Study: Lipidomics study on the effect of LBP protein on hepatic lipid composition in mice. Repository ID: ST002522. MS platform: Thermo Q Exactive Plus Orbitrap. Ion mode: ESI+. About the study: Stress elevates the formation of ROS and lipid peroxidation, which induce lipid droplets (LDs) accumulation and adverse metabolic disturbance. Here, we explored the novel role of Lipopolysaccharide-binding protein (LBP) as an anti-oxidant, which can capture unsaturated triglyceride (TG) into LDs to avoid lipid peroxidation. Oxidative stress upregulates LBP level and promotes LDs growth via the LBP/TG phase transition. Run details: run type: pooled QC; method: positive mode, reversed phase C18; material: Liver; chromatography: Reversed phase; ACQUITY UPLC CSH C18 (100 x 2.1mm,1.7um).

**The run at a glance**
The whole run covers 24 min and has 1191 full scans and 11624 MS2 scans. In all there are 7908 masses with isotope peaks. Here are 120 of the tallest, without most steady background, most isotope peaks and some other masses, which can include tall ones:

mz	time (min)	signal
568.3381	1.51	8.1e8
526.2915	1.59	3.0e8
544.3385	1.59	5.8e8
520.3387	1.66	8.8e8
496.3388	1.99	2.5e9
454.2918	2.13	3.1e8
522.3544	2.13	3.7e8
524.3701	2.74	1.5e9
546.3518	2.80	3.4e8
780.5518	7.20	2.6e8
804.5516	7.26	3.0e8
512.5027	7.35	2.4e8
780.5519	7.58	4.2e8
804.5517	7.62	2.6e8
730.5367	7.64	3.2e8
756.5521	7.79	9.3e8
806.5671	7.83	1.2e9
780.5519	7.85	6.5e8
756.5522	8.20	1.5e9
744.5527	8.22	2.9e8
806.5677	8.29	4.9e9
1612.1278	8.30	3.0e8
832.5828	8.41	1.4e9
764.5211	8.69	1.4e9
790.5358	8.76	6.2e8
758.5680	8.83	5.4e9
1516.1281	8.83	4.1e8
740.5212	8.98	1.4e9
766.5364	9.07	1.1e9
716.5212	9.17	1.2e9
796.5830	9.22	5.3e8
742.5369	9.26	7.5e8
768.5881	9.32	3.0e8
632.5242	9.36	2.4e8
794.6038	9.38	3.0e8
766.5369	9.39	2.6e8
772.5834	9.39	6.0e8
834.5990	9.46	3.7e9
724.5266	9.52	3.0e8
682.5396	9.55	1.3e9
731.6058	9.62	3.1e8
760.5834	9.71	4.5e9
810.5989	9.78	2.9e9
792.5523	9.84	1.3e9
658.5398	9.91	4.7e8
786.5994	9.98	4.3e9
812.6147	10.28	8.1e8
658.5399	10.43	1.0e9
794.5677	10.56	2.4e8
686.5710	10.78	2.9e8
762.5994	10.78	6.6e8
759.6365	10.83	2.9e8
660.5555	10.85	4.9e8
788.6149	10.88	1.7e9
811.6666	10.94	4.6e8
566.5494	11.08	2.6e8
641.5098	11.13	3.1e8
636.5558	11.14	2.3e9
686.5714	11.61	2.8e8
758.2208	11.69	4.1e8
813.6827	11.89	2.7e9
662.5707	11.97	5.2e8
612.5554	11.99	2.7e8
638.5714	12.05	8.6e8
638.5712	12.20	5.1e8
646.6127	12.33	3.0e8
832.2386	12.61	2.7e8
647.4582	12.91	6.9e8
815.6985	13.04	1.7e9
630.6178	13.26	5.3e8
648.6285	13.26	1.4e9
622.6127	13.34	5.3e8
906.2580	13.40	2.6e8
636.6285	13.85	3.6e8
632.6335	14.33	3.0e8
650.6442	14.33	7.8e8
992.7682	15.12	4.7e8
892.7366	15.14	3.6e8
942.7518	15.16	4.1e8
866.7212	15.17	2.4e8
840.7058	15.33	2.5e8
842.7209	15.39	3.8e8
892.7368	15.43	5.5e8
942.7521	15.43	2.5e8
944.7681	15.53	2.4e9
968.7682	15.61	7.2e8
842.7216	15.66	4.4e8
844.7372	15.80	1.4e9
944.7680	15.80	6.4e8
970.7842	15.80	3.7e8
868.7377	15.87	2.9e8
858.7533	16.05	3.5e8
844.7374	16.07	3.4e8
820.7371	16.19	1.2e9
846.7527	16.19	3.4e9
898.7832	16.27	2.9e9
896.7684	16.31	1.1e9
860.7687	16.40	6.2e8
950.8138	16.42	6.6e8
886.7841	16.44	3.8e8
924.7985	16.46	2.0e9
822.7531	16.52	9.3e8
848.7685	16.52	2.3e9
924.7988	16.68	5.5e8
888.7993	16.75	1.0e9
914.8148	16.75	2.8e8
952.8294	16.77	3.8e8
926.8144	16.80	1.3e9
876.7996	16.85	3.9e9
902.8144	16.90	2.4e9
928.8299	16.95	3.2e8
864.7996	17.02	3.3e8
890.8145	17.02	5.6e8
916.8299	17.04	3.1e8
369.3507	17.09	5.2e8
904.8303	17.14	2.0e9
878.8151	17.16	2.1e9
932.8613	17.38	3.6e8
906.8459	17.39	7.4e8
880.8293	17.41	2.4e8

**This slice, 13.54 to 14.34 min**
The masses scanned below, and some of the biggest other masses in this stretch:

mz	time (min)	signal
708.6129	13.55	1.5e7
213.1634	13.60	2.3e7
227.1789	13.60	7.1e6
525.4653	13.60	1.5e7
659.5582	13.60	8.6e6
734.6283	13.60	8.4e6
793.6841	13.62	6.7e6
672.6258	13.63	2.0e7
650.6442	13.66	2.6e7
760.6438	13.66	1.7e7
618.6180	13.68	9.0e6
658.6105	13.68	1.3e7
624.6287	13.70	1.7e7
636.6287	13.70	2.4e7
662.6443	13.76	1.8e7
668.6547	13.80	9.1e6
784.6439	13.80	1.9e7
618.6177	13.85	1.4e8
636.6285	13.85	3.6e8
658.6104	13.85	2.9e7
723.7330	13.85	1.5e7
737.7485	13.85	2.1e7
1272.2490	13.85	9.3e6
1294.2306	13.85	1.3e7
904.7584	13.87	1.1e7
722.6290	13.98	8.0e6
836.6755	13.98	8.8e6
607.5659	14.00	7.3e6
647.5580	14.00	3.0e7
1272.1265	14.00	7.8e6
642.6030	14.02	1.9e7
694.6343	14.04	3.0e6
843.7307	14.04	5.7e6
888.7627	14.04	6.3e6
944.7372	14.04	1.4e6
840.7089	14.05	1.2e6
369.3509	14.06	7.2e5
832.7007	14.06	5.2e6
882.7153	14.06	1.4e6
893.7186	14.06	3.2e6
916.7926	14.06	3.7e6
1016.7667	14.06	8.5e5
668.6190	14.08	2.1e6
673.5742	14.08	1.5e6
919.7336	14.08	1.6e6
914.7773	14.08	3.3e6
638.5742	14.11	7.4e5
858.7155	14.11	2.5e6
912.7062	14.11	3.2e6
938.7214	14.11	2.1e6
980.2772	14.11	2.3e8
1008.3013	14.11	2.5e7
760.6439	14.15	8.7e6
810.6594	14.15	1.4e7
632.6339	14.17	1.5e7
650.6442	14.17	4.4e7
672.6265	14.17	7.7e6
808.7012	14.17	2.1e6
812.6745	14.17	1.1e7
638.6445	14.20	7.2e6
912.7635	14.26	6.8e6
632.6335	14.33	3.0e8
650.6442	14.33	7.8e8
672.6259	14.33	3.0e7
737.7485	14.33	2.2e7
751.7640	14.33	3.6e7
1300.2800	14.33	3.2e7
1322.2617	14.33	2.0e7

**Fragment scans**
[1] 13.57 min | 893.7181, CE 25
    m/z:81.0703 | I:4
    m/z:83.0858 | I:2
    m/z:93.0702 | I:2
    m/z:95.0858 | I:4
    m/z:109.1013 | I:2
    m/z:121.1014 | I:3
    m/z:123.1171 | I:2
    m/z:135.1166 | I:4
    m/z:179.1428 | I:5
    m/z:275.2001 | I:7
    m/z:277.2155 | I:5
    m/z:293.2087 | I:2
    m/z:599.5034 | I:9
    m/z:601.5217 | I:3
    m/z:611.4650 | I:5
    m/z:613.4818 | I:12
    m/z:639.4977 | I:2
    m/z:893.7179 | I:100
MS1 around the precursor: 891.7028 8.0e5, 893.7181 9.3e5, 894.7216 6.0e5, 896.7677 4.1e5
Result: Best ion formula, uncertain: C55H98NaO7+.
Peak assignments:
- 81.0703 C6H9+
- 83.0858 C6H11+
- 93.0702 C7H9+
- 95.0858 C7H11+
- 109.1013 C8H13+
- 121.1014 C9H13+
- 123.1171 C9H15+
- 135.1166 C10H15+
- 179.1428 C12H19O+
- 275.2001 C18H27O2+
- 277.2155 C16H30NaO2+
- 293.2087 C16H30NaO3+
- 601.5217 C39H69O4+
- 611.4650 C37H64NaO5+
- 893.7179 C55H98NaO7+ (precursor)

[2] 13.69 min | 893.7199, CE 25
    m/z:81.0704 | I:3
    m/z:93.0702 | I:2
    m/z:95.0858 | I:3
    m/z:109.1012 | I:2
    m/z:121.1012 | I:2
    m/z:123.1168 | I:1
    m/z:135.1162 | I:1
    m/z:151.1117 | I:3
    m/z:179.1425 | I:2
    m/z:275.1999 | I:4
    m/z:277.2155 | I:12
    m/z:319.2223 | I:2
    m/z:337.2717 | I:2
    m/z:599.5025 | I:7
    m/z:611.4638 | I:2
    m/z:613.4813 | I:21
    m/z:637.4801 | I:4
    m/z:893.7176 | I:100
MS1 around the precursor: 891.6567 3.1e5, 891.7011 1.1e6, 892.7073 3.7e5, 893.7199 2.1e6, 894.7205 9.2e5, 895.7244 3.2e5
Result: Best ion formula, uncertain: C55H98NaO7+.
Peak assignments:
- 81.0704 C6H9+
- 93.0702 C7H9+
- 95.0858 C7H11+
- 109.1012 C8H13+
- 121.1012 C9H13+
- 123.1168 C9H15+
- 135.1162 C10H15+
- 151.1117 C10H15O+
- 179.1425 C12H19O+
- 277.2155 C16H30NaO2+
- 337.2717 C19H38NaO3+
- 611.4638 C37H64NaO5+
- 637.4801 C39H66NaO5+
- 893.7176 C55H98NaO7+ (precursor)

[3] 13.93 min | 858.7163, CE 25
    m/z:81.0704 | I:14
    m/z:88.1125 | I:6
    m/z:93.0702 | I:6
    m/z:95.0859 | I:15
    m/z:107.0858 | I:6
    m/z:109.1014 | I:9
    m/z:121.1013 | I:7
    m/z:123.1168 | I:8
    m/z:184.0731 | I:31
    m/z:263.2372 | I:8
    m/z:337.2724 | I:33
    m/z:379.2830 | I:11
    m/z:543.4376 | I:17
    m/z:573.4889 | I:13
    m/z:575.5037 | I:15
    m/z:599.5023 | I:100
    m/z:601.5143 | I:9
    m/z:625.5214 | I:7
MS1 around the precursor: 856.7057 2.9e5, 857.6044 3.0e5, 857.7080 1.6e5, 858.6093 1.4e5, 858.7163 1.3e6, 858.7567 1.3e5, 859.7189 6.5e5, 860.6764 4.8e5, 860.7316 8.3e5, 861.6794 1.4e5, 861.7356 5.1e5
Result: Fragments with one fitting formula: 123.1168 C9H15+, 121.1013 C9H13+, 109.1014 C8H13+, 107.0858 C8H11+, 95.0859 C7H11+, 93.0702 C7H9+, 88.1125 C5H14N+, 81.0704 C6H9+.

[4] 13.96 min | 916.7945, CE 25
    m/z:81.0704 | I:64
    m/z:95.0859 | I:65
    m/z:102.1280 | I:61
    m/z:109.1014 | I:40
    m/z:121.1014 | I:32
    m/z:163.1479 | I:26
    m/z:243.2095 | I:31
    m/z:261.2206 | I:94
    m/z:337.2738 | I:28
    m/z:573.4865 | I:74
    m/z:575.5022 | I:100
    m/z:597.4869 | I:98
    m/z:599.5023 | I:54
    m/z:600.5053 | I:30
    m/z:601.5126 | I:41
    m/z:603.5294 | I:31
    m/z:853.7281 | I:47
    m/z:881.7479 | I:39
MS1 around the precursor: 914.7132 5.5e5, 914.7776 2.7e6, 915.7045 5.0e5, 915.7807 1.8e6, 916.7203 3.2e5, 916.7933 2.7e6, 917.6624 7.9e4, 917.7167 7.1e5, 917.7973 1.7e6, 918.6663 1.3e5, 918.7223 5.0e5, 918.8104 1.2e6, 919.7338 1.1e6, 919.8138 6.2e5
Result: Best ion formula, uncertain: C57H106NO7+. Class: Glycerolipids.
Peak assignments:
- 81.0704 C6H9+
- 95.0859 C7H11+
- 109.1014 C8H13+
- 121.1014 C9H13+
- 163.1479 C12H19+
- 337.2738 C21H37O3+
- 573.4865 C37H65O4+
- 575.5022 C37H67O4+
- 599.5023 C39H67O4+
- 853.7281 C55H97O6+

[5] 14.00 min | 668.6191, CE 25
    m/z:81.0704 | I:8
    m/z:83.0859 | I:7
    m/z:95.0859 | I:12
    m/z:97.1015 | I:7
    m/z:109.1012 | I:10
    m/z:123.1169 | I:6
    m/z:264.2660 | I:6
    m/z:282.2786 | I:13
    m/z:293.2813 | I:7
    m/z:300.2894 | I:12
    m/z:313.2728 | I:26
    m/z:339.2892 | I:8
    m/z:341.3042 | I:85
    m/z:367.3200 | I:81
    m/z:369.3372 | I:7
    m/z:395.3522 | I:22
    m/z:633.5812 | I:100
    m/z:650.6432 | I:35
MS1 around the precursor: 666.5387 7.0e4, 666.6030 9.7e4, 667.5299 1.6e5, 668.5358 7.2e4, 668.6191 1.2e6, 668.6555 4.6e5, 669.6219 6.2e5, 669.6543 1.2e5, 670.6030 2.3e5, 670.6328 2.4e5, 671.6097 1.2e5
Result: DG 18:0_20:1, C41H78O5, [M+NH4]+; diacylglycerol by its class-specific fragments. Chain lengths come from the fragments; sn-positions and double-bond positions are open.
Peak assignments:
- 81.0704 C6H9+
- 83.0859 C6H11+
- 95.0859 C7H11+
- 97.1015 C7H13+
- 109.1012 C8H13+
- 123.1169 C9H15+
- 282.2786 C18H36NO+
- 300.2894 C18H38NO2+
- 339.2892 C21H39O3+
- 341.3042 C21H41O3+
- 367.3200 C23H43O3+
- 369.3372 C23H45O3+
- 395.3522 C25H47O3+
- 633.5812 C41H77O4+ (loss of H2O + NH3)

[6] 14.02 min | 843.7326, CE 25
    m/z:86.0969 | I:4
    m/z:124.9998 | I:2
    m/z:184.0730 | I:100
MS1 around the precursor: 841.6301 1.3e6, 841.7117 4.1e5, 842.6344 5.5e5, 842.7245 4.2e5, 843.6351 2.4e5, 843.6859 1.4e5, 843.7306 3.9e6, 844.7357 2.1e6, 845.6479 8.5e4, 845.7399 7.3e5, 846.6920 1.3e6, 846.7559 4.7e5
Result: Ion formula C49H100N2O6P+; adduct and structure open.
Peak assignments:
- 184.0730 C5H15NO4P+

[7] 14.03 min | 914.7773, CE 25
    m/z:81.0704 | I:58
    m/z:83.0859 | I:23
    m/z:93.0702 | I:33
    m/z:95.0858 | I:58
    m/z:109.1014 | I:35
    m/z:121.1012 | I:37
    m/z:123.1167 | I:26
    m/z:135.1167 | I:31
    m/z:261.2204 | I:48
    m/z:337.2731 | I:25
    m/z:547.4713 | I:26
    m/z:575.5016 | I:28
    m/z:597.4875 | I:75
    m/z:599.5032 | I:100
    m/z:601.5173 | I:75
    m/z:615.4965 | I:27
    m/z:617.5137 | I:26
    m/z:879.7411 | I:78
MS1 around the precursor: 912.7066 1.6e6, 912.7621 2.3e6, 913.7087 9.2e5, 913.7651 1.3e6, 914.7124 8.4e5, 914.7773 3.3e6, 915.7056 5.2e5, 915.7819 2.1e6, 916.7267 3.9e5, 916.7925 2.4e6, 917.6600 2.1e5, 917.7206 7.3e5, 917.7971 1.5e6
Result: C57H104NO7+; most likely C57H100O7 as [M+NH4]+. No structure assigned. Class: Glycerolipids.
Peak assignments:
- 81.0704 C6H9+
- 83.0859 C6H11+
- 93.0702 C7H9+
- 95.0858 C7H11+
- 109.1014 C8H13+
- 121.1012 C9H13+
- 123.1167 C9H15+
- 135.1167 C10H15+
- 337.2731 C21H37O3+
- 547.4713 C35H63O4+
- 597.4875 C39H65O4+
- 599.5032 C39H67O4+
- 617.5137 C39H69O5+

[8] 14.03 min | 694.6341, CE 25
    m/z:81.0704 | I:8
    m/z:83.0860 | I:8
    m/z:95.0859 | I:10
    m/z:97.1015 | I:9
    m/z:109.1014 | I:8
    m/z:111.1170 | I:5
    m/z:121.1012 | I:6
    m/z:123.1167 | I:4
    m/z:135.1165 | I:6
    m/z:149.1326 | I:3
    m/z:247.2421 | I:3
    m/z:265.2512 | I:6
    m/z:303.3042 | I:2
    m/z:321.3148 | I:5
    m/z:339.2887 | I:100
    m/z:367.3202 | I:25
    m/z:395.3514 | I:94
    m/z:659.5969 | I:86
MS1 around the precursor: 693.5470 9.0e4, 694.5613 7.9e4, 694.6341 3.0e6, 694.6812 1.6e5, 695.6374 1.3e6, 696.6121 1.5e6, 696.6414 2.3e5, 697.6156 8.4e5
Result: Fragments are those of a diacylglycerol. Mass fits DG 18:1_22:1, C43H80O5, as [M+NH4]+.
Peak assignments:
- 81.0704 C6H9+
- 83.0860 C6H11+
- 95.0859 C7H11+
- 97.1015 C7H13+
- 109.1014 C8H13+
- 111.1170 C8H15+
- 121.1012 C9H13+
- 123.1167 C9H15+
- 135.1165 C10H15+
- 321.3148 C22H41O+
- 339.2887 C21H39O3+
- 367.3202 C23H43O3+
- 395.3514 C25H47O3+
- 659.5969 C43H79O4+ (loss of H2O + NH3)

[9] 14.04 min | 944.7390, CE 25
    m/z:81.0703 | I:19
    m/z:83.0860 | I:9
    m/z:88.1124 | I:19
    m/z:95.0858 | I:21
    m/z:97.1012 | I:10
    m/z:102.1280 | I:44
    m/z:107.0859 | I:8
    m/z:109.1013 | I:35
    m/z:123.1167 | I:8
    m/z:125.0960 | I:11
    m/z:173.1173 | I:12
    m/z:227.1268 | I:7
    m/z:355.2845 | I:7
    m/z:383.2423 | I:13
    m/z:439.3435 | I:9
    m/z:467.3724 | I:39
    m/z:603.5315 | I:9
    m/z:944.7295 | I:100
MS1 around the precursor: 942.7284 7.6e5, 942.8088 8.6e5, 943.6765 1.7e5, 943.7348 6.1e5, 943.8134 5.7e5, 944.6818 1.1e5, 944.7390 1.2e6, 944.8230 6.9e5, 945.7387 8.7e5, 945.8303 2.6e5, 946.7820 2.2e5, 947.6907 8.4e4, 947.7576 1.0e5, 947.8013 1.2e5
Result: Fragments with one fitting formula: 123.1167 C9H15+, 109.1013 C8H13+, 107.0859 C8H11+, 102.1280 C6H16N+, 97.1012 C7H13+, 95.0858 C7H11+, 88.1124 C5H14N+, 83.0860 C6H11+, 81.0703 C6H9+.

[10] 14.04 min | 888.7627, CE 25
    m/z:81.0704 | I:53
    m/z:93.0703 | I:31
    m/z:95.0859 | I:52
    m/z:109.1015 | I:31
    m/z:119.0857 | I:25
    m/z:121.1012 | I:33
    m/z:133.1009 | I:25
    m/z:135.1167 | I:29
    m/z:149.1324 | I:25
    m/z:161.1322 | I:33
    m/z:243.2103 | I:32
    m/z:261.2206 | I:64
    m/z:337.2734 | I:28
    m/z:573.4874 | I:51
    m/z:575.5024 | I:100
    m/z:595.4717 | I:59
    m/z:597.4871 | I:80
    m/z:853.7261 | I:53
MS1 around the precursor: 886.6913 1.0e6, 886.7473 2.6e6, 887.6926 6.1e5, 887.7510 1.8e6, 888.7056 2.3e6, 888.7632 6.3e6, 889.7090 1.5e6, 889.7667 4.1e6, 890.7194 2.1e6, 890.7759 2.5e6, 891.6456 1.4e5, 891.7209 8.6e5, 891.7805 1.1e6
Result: Best ion formula, uncertain: C55H102NO7+.
Peak assignments:
- 81.0704 C6H9+
- 93.0703 C7H9+
- 95.0859 C7H11+
- 109.1015 C8H13+
- 119.0857 C9H11+
- 121.1012 C9H13+
- 133.1009 C10H13+
- 135.1167 C10H15+
- 149.1324 C11H17+
- 161.1322 C12H17+
- 243.2103 C18H27+
- 337.2734 C21H37O3+
- 573.4874 C37H65O4+
- 575.5024 C37H67O4+
- 853.7261 C55H97O6+ (loss of H2O + NH3)

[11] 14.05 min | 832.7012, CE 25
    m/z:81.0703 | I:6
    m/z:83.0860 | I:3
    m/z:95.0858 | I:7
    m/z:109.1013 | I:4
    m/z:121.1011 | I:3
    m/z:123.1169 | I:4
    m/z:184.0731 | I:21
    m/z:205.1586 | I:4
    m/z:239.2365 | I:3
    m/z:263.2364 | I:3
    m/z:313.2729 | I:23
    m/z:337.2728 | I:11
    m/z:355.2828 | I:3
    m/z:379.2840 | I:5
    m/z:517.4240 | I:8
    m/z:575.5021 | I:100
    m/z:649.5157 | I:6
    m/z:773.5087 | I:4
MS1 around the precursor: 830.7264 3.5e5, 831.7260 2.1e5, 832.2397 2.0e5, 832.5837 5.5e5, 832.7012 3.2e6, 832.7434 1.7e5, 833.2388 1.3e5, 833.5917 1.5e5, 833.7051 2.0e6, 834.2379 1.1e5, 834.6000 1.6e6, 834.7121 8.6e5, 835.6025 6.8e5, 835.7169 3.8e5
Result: Fragments with one fitting formula: 95.0858 C7H11+, 81.0703 C6H9+.

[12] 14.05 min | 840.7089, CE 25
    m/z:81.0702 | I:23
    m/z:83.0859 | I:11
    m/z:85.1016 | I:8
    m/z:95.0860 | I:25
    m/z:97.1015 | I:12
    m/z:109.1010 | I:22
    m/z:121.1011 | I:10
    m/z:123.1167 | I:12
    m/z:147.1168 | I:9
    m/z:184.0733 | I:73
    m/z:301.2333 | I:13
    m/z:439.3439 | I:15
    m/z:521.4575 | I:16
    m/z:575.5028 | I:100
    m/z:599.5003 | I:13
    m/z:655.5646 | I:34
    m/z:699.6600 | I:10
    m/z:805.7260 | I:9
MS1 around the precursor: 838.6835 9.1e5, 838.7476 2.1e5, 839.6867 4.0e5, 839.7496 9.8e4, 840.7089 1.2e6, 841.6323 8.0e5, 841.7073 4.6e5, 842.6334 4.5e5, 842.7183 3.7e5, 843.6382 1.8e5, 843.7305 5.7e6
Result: Fragments with one fitting formula: 147.1168 C11H15+, 123.1167 C9H15+, 121.1011 C9H13+, 109.1010 C8H13+, 97.1015 C7H13+, 95.0860 C7H11+, 85.1016 C6H13+, 83.0859 C6H11+, 81.0702 C6H9+.

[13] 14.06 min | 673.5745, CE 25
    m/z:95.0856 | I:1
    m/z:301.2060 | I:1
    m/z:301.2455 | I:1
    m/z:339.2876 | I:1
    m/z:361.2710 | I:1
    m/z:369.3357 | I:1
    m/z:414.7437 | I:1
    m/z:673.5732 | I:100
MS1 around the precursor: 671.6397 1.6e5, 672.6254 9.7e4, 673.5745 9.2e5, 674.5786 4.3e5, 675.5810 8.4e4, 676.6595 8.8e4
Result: Comes out with scan 5, and together they fit one molecule, C41H78O5, as [M+NH4]+ there and [M+Na]+ here. That would make the ion C41H78NaO5+.
Peak assignments:
- 95.0856 C7H11+
- 339.2876 C19H40NaO3+
- 361.2710 C21H38NaO3+
- 369.3357 C23H45O3+
- 673.5732 C41H78NaO5+ (precursor)

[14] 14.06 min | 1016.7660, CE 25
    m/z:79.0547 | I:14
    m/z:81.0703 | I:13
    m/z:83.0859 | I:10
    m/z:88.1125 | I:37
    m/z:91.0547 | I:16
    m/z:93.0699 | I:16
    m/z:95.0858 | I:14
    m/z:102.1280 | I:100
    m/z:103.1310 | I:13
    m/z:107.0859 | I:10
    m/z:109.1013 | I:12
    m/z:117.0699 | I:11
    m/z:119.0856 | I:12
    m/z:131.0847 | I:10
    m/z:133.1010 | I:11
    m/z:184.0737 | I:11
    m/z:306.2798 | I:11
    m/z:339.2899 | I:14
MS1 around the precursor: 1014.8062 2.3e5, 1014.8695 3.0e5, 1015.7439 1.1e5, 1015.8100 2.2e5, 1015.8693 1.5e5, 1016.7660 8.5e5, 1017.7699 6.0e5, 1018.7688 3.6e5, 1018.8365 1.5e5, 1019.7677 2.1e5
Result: Fragments with one fitting formula: 133.1010 C10H13+, 119.0856 C9H11+, 117.0699 C9H9+, 109.1013 C8H13+, 107.0859 C8H11+, 102.1280 C6H16N+, 95.0858 C7H11+, 93.0699 C7H9+, 91.0547 C7H7+, 88.1125 C5H14N+, 83.0859 C6H11+, 81.0703 C6H9+, 79.0547 C6H7+.

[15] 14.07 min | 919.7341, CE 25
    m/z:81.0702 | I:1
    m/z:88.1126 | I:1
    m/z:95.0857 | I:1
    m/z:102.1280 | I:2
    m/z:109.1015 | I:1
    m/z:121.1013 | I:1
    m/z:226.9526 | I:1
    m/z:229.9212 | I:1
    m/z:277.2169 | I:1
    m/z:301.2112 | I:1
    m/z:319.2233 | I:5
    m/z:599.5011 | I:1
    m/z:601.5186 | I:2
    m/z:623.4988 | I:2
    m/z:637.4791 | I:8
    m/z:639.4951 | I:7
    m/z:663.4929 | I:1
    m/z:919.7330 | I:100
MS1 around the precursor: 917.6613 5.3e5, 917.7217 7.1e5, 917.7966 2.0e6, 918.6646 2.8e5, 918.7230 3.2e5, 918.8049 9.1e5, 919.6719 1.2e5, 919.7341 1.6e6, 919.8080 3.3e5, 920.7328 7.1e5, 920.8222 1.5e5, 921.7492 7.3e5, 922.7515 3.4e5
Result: Best ion formula, uncertain: C57H100NaO7+.
Peak assignments:
- 81.0702 C6H9+
- 95.0857 C7H11+
- 109.1015 C8H13+
- 121.1013 C9H13+
- 277.2169 C18H29O2+
- 599.5011 C37H68NaO4+
- 637.4791 C39H66NaO5+
- 639.4951 C39H68NaO5+
- 919.7330 C57H100NaO7+ (precursor)

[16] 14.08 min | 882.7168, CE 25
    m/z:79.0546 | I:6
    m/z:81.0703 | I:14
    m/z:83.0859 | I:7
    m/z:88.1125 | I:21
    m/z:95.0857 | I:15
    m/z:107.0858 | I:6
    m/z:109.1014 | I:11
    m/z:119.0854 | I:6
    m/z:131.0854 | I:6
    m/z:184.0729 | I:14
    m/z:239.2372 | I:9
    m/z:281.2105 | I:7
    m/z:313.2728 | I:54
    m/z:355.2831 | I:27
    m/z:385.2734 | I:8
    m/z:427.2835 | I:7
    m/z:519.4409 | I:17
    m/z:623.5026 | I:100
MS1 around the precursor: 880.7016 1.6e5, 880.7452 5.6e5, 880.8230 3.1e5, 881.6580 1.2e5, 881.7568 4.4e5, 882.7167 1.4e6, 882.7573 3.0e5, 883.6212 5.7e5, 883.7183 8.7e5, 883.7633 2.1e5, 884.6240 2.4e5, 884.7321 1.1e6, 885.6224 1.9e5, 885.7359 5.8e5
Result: Fragments with one fitting formula: 131.0854 C10H11+, 119.0854 C9H11+, 109.1014 C8H13+, 107.0858 C8H11+, 95.0857 C7H11+, 88.1125 C5H14N+, 83.0859 C6H11+, 81.0703 C6H9+, 79.0546 C6H7+.

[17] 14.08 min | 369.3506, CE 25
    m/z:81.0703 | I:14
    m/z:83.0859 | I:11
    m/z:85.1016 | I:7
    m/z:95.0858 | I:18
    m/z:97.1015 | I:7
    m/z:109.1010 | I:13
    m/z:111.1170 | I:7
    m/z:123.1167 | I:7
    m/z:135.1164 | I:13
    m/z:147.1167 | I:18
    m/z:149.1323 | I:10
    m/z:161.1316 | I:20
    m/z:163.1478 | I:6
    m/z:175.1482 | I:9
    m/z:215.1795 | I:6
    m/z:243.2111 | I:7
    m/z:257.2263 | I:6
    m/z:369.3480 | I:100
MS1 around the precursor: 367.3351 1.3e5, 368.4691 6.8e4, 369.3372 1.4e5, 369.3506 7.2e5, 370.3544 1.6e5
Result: Fragments with one fitting formula: 163.1478 C12H19+, 149.1323 C11H17+, 147.1167 C11H15+, 135.1164 C10H15+, 123.1167 C9H15+, 111.1170 C8H15+, 109.1010 C8H13+, 97.1015 C7H13+, 95.0858 C7H11+, 85.1016 C6H13+, 83.0859 C6H11+, 81.0703 C6H9+.

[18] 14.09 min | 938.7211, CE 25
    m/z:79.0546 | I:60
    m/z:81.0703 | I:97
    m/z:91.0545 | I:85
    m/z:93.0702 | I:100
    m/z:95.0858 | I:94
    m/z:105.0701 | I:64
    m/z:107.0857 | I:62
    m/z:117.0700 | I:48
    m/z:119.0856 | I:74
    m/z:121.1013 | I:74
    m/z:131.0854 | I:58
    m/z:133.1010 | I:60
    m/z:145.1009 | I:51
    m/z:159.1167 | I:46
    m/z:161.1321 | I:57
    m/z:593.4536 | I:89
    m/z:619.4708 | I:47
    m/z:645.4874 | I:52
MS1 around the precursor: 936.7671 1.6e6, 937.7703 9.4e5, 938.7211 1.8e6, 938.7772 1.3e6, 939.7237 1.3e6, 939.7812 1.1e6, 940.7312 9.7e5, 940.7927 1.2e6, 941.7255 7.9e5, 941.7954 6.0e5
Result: Level 3: TG 58:13 | C61H92O6 | [M+NH4]+.
Peak assignments:
- 79.0546 C6H7+
- 81.0703 C6H9+
- 91.0545 C7H7+
- 93.0702 C7H9+
- 95.0858 C7H11+
- 105.0701 C8H9+
- 107.0857 C8H11+
- 117.0700 C9H9+
- 119.0856 C9H11+
- 121.1013 C9H13+
- 131.0854 C10H11+
- 133.1010 C10H13+
- 145.1009 C11H13+
- 159.1167 C12H15+
- 161.1321 C12H17+
- 619.4708 C41H63O4+
- 645.4874 C43H65O4+

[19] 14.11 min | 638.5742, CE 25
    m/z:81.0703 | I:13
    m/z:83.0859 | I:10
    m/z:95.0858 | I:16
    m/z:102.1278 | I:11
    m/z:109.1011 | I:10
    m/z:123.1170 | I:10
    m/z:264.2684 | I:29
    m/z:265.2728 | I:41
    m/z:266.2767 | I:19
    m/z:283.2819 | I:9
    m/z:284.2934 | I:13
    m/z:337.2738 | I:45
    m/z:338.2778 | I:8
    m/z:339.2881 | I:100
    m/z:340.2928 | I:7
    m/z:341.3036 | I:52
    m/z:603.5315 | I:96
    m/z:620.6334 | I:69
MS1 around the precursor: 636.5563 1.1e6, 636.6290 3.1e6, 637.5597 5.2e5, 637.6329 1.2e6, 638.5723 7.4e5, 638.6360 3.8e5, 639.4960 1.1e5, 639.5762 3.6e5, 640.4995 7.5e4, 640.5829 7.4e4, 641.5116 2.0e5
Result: Fragments with one fitting formula: 123.1170 C9H15+, 109.1011 C8H13+, 102.1278 C6H16N+, 95.0858 C7H11+, 83.0859 C6H11+, 81.0703 C6H9+.

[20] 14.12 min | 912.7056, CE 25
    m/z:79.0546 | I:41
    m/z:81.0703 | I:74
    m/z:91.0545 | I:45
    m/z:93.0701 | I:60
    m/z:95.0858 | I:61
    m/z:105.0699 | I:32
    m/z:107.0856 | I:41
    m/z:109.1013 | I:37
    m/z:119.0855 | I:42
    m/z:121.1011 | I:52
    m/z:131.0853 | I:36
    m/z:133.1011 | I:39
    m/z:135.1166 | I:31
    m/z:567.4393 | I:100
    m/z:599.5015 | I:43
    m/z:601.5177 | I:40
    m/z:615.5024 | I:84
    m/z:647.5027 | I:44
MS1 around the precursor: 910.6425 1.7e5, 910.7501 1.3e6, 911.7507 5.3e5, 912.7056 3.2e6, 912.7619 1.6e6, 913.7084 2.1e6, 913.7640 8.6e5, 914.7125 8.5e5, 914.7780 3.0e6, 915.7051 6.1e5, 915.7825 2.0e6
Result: Ion formula C59H94NO6+; adduct and structure open. Class: Glycerolipids.
Peak assignments:
- 79.0546 C6H7+
- 81.0703 C6H9+
- 91.0545 C7H7+
- 93.0701 C7H9+
- 95.0858 C7H11+
- 105.0699 C8H9+
- 107.0856 C8H11+
- 109.1013 C8H13+
- 119.0855 C9H11+
- 121.1011 C9H13+
- 131.0853 C10H11+
- 133.1011 C10H13+
- 135.1166 C10H15+
- 601.5177 C39H69O4+
- 647.5027 C43H67O4+

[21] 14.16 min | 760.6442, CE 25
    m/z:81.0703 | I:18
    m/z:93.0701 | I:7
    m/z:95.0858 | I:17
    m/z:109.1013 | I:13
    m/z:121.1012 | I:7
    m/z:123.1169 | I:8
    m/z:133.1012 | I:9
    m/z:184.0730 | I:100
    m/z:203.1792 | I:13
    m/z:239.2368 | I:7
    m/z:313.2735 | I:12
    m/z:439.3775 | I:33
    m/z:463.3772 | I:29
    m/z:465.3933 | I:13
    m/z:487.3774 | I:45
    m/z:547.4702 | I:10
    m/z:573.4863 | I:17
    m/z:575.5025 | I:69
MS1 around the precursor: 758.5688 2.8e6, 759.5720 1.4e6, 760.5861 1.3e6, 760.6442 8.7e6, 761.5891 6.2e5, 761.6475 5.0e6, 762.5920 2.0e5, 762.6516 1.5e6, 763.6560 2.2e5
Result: [M+NH4]+ of TG 44:4, C47H82O6 (rule-based lipid annotation). Only the total of carbons and double bonds is known.
Peak assignments:
- 81.0703 C6H9+
- 93.0701 C7H9+
- 95.0858 C7H11+
- 109.1013 C8H13+
- 121.1012 C9H13+
- 123.1169 C9H15+
- 133.1012 C10H13+
- 203.1792 C15H23+
- 239.2368 C16H31O+
- 313.2735 C19H37O3+
- 439.3775 C27H51O4+
- 463.3772 C29H51O4+
- 465.3933 C29H53O4+
- 487.3774 C31H51O4+
- 575.5025 C37H67O4+ (loss of C10H19NO2)

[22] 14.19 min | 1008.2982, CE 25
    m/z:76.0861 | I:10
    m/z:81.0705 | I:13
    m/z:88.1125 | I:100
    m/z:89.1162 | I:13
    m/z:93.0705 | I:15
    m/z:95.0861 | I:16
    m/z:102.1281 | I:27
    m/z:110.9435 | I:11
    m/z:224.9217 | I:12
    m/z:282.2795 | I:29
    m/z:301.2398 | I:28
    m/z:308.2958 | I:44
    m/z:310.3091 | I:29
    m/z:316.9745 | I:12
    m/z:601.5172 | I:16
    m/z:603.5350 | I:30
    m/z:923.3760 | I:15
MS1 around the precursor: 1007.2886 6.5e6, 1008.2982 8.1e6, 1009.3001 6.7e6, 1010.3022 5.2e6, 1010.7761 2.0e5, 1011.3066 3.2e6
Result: Fragments with one fitting formula: 102.1281 C6H16N+, 95.0861 C7H11+, 93.0705 C7H9+, 88.1125 C5H14N+, 81.0705 C6H9+.

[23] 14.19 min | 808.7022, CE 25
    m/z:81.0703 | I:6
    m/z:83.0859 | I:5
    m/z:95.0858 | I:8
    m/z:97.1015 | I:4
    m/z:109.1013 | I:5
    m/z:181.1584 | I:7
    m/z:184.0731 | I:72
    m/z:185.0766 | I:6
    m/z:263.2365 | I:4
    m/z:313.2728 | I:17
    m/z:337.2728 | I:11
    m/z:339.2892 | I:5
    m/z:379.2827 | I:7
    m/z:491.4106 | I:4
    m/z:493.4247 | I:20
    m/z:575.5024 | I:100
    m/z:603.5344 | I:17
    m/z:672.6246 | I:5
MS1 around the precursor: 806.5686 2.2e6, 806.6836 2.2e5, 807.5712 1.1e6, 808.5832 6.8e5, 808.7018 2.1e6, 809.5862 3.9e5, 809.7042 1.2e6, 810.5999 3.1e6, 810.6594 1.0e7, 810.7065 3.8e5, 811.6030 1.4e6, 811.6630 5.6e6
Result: Fragments with one fitting formula: 109.1013 C8H13+, 95.0858 C7H11+, 81.0703 C6H9+.

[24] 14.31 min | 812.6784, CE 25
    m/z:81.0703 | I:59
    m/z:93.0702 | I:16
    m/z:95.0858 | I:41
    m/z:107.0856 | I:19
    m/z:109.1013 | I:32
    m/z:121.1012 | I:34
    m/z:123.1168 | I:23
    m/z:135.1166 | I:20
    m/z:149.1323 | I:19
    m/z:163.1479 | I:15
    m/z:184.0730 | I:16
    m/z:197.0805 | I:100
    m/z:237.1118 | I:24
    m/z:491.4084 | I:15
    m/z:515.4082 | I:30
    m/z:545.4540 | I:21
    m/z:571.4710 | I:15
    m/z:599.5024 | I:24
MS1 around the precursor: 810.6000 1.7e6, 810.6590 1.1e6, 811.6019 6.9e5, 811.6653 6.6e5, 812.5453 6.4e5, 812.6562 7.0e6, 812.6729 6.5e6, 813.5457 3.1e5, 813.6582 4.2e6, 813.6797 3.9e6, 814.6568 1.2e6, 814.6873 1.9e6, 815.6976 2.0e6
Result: C51H90NO6+; most likely C51H86O6 as [M+NH4]+. No structure assigned. The spectrum may be mixed.
Peak assignments:
- 81.0703 C6H9+
- 93.0702 C7H9+
- 95.0858 C7H11+
- 107.0856 C8H11+
- 109.1013 C8H13+
- 121.1012 C9H13+
- 123.1168 C9H15+
- 135.1166 C10H15+
- 149.1323 C11H17+
- 163.1479 C12H19+
- 197.0805 C10H13O4+
- 237.1118 C13H17O4+
- 491.4084 C31H55O4+
- 571.4710 C37H63O4+
- 599.5024 C39H67O4+

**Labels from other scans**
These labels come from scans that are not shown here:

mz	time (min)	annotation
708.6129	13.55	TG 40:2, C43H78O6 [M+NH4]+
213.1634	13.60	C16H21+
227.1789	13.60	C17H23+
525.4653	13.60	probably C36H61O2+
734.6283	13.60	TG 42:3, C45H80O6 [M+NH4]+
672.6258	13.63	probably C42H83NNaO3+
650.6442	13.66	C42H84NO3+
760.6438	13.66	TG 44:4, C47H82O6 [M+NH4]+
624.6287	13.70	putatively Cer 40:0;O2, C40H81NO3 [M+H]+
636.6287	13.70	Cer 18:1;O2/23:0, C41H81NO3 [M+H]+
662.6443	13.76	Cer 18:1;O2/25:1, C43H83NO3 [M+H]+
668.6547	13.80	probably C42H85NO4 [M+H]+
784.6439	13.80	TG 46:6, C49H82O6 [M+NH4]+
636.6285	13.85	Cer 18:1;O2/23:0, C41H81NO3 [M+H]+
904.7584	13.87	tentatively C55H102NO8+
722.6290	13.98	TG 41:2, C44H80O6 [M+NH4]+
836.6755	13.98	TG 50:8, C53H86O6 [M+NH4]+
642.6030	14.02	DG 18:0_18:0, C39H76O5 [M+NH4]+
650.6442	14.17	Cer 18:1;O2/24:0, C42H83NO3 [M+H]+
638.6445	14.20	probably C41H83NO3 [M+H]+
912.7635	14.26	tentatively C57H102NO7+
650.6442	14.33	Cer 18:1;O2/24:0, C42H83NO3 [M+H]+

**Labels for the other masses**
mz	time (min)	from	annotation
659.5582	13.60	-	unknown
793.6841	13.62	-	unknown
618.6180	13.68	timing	probably [M+H-H2O]+ of the molecule that gives 636.6287 (Cer 18:1;O2/23:0)
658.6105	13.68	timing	probably [M+Na]+ of the molecule that gives 636.6287 (Cer 18:1;O2/23:0)
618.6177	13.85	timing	probably [M+H-H2O]+ of the molecule that gives 636.6285 (Cer 18:1;O2/23:0)
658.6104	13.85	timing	probably [M+Na]+ of the molecule that gives 636.6285 (Cer 18:1;O2/23:0)
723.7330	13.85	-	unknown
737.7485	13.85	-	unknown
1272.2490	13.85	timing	probably [2M+H]+ of the molecule that gives 636.6285 (Cer 18:1;O2/23:0)
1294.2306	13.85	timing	probably [2M+Na]+ of the molecule that gives 636.6285 (Cer 18:1;O2/23:0)
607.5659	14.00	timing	probably [M+H-H2O]+ of the molecule that gives 642.6030 (DG 18:0_18:0)
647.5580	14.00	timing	probably [M+Na]+ of the molecule that gives 642.6030 (DG 18:0_18:0)
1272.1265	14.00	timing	probably [2M+Na]+ of the molecule that gives 642.6030 (DG 18:0_18:0)
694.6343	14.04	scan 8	DG 18:1_22:1, C43H80O5 [M+NH4]+
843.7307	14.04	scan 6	C49H100N2O6P+
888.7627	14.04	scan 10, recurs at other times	tentatively C55H102NO7+ (perhaps background, or a peak's tail)
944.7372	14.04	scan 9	unknown
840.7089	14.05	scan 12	unknown
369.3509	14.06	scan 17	unknown
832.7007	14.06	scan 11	unknown
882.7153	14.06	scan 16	unknown
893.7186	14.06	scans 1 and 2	tentatively C55H98NaO7+
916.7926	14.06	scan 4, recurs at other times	tentatively C57H106NO7+ (perhaps background, or a peak's tail)
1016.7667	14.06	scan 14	unknown
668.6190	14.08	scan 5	DG 18:0_20:1, C41H78O5 [M+NH4]+
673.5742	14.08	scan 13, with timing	probably [M+Na]+ of the molecule that gives 668.6190 (DG 18:0_20:1)
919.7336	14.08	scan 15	tentatively C57H100NaO7+
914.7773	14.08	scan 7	probably C57H100O7 [M+NH4]+
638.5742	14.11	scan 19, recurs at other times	unknown (perhaps background, or a peak's tail)
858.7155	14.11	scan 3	unknown
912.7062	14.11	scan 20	C59H94NO6+
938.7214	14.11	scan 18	TG 58:13, C61H92O6 [M+NH4]+
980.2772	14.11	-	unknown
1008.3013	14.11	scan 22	unknown
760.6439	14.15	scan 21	TG 44:4, C47H82O6 [M+NH4]+
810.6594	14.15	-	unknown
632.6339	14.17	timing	probably [M+H-H2O]+ of the molecule that gives 650.6442 (Cer 18:1;O2/24:0)
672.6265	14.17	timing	probably [M+Na]+ of the molecule that gives 650.6442 (Cer 18:1;O2/24:0)
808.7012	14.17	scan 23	unknown
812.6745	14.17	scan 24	probably C51H86O6 [M+NH4]+ (the spectrum may be mixed)
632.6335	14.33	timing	probably [M+H-H2O]+ of the molecule that gives 650.6442 (Cer 18:1;O2/24:0)
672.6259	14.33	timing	probably [M+Na]+ of the molecule that gives 650.6442 (Cer 18:1;O2/24:0)
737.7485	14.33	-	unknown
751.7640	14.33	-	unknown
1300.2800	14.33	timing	probably [2M+H]+ of the molecule that gives 650.6442 (Cer 18:1;O2/24:0)
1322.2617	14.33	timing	probably [2M+Na]+ of the molecule that gives 650.6442 (Cer 18:1;O2/24:0)

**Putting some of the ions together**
- At 13.70 min, 3 masses probably come from one molecule, Cer 18:1;O2/23:0 (C41H81NO3): 636.6287 [M+H]+, 658.6105 [M+Na]+ and 618.6180 [M+H-H2O]+.
- At 13.85 min, 5 masses probably come from one molecule, Cer 18:1;O2/23:0 (C41H81NO3): 636.6285 [M+H]+, 658.6104 [M+Na]+, 618.6177 [M+H-H2O]+, 1272.2490 [2M+H]+ and 1294.2306 [2M+Na]+.
- At 14.02 min, 4 masses probably come from one molecule, DG 18:0_18:0 (C39H76O5): 642.6030 [M+NH4]+, 647.5580 [M+Na]+, 607.5659 [M+H-H2O]+ and 1272.1265 [2M+Na]+.
- At 14.08 min, 2 masses probably come from one molecule, DG 18:0_20:1 (C41H78O5): 668.6190 [M+NH4]+ and 673.5742 [M+Na]+.
- At 14.17 min, 3 masses probably come from one molecule, Cer 18:1;O2/24:0 (C42H83NO3): 650.6442 [M+H]+, 672.6265 [M+Na]+ and 632.6339 [M+H-H2O]+.
- At 14.33 min, 5 masses probably come from one molecule, Cer 18:1;O2/24:0 (C42H83NO3): 650.6442 [M+H]+, 672.6259 [M+Na]+, 632.6335 [M+H-H2O]+, 1300.2800 [2M+H]+ and 1322.2617 [2M+Na]+.